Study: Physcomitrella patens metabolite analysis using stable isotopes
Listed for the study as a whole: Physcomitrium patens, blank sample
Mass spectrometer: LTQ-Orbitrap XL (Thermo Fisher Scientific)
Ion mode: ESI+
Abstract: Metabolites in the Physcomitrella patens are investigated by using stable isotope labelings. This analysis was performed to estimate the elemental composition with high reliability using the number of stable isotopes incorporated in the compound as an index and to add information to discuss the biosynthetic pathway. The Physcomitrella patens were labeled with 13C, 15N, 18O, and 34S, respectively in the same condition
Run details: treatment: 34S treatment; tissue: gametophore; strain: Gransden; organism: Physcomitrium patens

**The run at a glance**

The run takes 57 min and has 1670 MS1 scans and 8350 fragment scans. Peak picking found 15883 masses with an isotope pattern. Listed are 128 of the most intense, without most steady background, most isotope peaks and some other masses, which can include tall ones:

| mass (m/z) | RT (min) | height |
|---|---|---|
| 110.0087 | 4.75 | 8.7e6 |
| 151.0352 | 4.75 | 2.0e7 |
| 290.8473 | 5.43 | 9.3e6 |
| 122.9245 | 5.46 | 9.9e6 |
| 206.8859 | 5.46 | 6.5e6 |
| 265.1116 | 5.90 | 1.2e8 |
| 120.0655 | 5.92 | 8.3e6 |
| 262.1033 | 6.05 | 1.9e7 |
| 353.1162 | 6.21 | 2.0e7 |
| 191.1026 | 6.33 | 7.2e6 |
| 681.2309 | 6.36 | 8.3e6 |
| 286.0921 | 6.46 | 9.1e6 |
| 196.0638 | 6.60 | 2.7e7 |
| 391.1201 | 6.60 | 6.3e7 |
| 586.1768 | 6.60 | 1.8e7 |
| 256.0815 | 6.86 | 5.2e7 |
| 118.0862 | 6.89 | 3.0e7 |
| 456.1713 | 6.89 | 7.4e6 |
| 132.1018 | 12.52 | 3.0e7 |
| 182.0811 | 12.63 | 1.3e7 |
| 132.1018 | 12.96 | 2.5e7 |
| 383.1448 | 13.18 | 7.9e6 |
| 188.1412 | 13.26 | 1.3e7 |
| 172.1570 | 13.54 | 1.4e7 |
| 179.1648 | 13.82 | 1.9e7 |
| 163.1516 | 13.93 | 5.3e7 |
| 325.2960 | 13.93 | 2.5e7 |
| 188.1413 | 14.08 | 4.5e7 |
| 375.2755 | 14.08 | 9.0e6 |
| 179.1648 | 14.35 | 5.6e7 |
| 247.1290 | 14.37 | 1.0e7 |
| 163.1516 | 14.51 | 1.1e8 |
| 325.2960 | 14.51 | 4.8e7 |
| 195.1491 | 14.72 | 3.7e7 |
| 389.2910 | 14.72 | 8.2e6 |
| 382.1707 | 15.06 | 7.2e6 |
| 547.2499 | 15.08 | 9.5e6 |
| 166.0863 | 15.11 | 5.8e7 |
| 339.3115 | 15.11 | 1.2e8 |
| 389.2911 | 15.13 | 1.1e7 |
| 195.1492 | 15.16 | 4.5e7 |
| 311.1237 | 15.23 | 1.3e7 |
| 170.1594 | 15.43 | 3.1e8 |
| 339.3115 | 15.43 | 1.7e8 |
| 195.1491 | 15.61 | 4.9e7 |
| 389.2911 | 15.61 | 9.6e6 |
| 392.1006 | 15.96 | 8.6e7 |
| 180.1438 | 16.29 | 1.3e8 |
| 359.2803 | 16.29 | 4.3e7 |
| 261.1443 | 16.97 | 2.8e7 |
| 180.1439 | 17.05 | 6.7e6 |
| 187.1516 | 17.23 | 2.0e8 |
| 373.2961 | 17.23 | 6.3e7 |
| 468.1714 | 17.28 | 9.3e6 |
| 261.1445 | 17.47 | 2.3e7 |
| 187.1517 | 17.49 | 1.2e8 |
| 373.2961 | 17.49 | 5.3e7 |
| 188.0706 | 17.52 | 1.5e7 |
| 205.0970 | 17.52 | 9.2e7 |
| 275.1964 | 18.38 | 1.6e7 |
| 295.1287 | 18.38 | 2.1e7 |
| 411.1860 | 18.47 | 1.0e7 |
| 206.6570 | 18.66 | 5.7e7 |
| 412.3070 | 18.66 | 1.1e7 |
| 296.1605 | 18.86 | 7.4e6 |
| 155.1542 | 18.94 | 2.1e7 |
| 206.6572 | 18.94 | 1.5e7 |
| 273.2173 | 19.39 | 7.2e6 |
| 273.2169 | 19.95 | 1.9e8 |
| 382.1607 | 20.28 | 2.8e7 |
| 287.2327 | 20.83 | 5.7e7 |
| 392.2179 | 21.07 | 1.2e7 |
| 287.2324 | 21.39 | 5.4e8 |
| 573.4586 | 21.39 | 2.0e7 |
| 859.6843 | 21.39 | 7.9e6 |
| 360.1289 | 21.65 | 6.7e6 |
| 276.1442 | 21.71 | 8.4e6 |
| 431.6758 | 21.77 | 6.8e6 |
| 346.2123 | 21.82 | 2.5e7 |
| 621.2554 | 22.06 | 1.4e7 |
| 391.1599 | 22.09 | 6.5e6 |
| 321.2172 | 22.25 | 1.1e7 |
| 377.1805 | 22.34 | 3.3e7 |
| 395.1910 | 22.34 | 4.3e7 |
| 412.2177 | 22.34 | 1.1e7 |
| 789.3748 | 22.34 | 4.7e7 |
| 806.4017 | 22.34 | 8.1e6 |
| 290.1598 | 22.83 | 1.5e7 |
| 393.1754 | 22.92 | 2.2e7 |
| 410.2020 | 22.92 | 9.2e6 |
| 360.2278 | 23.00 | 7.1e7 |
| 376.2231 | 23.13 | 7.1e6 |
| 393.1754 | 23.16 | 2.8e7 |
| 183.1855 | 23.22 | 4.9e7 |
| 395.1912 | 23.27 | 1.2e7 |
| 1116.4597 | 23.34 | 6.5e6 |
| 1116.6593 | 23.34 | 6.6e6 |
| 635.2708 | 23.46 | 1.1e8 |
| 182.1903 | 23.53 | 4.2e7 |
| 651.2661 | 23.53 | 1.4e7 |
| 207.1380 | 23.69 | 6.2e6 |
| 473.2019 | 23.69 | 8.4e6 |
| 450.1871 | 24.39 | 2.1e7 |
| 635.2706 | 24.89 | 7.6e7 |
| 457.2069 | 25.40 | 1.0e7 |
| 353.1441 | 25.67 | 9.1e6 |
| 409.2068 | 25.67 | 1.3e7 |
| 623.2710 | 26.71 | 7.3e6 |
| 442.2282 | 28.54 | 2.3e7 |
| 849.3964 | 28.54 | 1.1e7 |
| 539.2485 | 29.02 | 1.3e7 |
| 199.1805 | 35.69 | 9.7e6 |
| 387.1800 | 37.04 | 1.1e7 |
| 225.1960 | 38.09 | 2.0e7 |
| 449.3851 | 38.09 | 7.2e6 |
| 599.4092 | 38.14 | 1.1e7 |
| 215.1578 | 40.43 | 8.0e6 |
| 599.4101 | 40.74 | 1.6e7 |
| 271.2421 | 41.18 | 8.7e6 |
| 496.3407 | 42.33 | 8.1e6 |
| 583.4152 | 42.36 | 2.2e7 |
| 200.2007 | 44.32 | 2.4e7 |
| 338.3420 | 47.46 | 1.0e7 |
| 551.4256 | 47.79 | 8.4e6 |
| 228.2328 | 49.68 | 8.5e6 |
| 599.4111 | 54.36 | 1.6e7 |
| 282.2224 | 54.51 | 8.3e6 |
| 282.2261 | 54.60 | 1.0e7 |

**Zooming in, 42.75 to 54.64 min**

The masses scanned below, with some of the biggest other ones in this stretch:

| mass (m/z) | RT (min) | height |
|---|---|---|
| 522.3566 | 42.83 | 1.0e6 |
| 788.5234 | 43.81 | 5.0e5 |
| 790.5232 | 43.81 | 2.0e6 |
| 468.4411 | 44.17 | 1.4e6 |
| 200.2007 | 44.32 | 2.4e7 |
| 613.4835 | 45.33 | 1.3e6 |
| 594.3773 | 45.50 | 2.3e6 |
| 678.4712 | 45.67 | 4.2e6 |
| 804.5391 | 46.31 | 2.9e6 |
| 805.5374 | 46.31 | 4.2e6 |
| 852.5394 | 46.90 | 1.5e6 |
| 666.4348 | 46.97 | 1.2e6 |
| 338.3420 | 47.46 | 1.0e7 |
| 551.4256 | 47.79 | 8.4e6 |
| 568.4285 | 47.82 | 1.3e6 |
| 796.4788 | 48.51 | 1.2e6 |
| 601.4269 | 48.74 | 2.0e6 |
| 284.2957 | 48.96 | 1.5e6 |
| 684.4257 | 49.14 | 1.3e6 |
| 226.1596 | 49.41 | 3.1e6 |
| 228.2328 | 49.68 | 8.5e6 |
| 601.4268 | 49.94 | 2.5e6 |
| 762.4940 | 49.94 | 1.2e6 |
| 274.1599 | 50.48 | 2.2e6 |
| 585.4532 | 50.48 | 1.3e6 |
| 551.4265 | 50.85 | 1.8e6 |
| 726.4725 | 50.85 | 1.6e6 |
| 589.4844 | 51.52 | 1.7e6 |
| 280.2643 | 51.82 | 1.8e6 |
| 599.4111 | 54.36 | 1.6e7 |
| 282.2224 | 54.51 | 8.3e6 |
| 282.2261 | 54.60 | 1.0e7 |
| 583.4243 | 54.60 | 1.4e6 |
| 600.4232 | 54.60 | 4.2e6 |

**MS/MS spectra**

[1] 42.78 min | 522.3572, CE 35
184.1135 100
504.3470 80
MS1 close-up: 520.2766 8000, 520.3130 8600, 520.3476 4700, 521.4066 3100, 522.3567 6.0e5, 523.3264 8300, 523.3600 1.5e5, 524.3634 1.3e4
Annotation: Composition C26H53NO7P+; not identified further. Likely class: Glycerophospholipids. A better scan would help confirm this.
Peak formulas, by exact mass:
  184.1135 C13H14N+
  504.3470 C26H51NO6P+ loss of H2O

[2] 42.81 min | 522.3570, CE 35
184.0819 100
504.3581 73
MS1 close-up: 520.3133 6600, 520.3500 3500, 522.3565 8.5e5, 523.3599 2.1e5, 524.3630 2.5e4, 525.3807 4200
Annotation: Composition C26H53NO7P+; not identified further. A better scan would help confirm this.

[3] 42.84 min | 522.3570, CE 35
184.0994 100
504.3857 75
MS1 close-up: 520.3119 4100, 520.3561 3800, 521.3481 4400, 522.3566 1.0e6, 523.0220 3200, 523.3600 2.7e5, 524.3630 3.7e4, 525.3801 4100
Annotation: Composition C26H53NO7P+; not identified further. A better scan would help confirm this.

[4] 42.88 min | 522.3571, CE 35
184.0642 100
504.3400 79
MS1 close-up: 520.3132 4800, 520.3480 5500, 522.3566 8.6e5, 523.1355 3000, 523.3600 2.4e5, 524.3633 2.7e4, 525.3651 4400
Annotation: Composition C26H53NO7P+; not identified further. A better scan would help confirm this.
Peak formulas, by exact mass:
  504.3400 C26H51NO6P+ loss of H2O

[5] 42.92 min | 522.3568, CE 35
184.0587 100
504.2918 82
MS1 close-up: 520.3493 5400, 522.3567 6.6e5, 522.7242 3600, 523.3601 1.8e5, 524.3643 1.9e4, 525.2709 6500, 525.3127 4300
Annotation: Composition C26H53NO7P+; not identified further. Likely class: Glycerophospholipids. A better scan would help confirm this.
Peak formulas, by exact mass:
  184.0587 C8H10NO4+

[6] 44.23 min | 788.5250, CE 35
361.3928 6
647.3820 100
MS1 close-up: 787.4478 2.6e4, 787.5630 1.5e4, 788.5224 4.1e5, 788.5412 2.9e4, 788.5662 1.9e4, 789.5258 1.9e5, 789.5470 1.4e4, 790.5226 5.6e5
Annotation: Ion formula probably C45H75NO8P+. A better scan would help confirm this. Some main peaks are unassigned, so the spectrum may be mixed.

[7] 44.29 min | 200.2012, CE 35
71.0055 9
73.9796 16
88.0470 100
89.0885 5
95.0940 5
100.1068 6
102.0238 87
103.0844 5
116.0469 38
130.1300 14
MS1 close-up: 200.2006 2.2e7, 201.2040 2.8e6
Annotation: Ion formula probably C12H26NO+. Some main peaks are unassigned, so the spectrum may be mixed.

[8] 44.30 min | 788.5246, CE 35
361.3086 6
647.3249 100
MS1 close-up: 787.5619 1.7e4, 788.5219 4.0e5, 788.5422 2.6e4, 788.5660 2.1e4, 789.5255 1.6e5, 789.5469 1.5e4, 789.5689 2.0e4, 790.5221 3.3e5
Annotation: Ion formula probably C45H75NO8P+. A better scan would help confirm this. Some main peaks are unassigned, so the spectrum may be mixed.

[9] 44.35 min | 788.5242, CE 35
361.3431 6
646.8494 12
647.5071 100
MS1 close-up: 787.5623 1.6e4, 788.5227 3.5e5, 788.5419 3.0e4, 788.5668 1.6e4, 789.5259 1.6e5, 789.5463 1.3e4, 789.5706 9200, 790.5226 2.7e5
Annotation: Ion formula probably C45H75NO8P+.
Peak formulas, by exact mass:
  361.3431 C25H45O+
  647.5071 C43H67O4+

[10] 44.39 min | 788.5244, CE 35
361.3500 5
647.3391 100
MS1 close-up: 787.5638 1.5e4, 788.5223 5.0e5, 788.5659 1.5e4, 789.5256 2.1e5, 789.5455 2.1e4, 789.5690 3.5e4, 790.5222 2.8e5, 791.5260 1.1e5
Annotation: Ion formula probably C45H75NO8P+. A better scan would help confirm this. Some main peaks are unassigned, so the spectrum may be mixed.

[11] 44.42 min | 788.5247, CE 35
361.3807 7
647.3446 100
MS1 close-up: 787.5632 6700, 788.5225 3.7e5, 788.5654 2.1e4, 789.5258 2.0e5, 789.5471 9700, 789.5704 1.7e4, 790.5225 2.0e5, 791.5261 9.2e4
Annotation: Ion formula probably C45H75NO8P+. A better scan would help confirm this. Some main peaks are unassigned, so the spectrum may be mixed.

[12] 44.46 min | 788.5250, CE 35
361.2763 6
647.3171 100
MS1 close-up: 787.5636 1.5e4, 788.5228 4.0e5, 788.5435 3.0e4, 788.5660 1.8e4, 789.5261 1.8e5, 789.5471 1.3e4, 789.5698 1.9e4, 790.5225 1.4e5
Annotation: Ion formula probably C45H75NO8P+. A better scan would help confirm this. Some main peaks are unassigned, so the spectrum may be mixed.

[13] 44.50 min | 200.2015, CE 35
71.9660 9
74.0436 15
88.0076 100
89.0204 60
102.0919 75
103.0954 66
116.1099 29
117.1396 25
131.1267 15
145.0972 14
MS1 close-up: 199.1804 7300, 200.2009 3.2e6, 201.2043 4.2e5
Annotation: Ion formula probably C12H26NO+. Some main peaks are unassigned, so the spectrum may be mixed.

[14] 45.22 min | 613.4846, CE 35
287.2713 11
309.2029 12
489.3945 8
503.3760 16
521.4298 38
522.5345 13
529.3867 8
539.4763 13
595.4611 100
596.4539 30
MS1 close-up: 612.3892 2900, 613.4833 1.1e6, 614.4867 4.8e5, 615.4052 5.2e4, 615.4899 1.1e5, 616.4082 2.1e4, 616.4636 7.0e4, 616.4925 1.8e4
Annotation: Ion formula probably C39H65O5+. A better scan would help confirm this. Some main peaks are unassigned, so the spectrum may be mixed.

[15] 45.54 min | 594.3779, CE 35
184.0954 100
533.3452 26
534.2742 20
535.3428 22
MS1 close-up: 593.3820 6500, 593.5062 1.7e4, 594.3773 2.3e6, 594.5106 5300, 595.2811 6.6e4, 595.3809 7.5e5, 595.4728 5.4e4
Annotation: Tentatively the lipid PC 21:1;O (C29H56NO9P, [M+H]+). A better scan would help confirm this.
Peak formulas, by exact mass:
  184.0954 C9H14NO3+
  535.3428 C27H52O8P+ loss of C2H5NO

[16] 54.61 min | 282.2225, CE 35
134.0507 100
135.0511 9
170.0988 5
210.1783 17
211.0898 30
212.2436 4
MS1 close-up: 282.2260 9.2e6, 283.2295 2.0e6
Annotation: Composition C20H28N+; not identified further. A better scan would help confirm this. Some main peaks are unassigned, so the spectrum may be mixed. The spectrum may be mixed.

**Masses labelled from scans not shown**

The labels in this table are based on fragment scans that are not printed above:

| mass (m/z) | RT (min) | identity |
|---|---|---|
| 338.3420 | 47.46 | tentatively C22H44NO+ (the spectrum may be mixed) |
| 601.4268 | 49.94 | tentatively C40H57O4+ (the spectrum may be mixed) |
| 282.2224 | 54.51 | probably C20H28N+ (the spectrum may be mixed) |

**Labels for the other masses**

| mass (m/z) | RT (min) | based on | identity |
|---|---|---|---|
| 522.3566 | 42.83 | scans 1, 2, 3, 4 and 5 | probably C26H53NO7P+ |
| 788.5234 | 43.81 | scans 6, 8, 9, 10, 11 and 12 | tentatively C45H75NO8P+ (the spectrum may be mixed) |
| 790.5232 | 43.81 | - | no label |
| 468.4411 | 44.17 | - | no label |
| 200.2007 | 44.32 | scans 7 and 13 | tentatively C12H26NO+ (the spectrum may be mixed) |
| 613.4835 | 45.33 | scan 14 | tentatively C39H65O5+ (the spectrum may be mixed) |
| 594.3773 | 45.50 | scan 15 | tentatively PC 21:1;O, C29H56NO9P [M+H]+ |
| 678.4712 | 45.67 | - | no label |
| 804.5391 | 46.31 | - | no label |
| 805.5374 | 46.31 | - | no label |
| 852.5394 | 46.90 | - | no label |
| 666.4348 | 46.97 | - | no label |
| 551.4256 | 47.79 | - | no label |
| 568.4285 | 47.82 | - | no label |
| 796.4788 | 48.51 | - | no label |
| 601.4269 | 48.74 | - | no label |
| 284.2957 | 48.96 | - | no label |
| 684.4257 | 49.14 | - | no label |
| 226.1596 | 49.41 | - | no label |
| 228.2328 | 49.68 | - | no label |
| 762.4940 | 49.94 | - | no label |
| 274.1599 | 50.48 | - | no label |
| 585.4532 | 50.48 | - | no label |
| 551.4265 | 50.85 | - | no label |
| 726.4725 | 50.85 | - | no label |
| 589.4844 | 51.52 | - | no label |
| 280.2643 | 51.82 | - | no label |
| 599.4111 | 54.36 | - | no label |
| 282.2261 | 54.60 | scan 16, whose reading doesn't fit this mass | no label |
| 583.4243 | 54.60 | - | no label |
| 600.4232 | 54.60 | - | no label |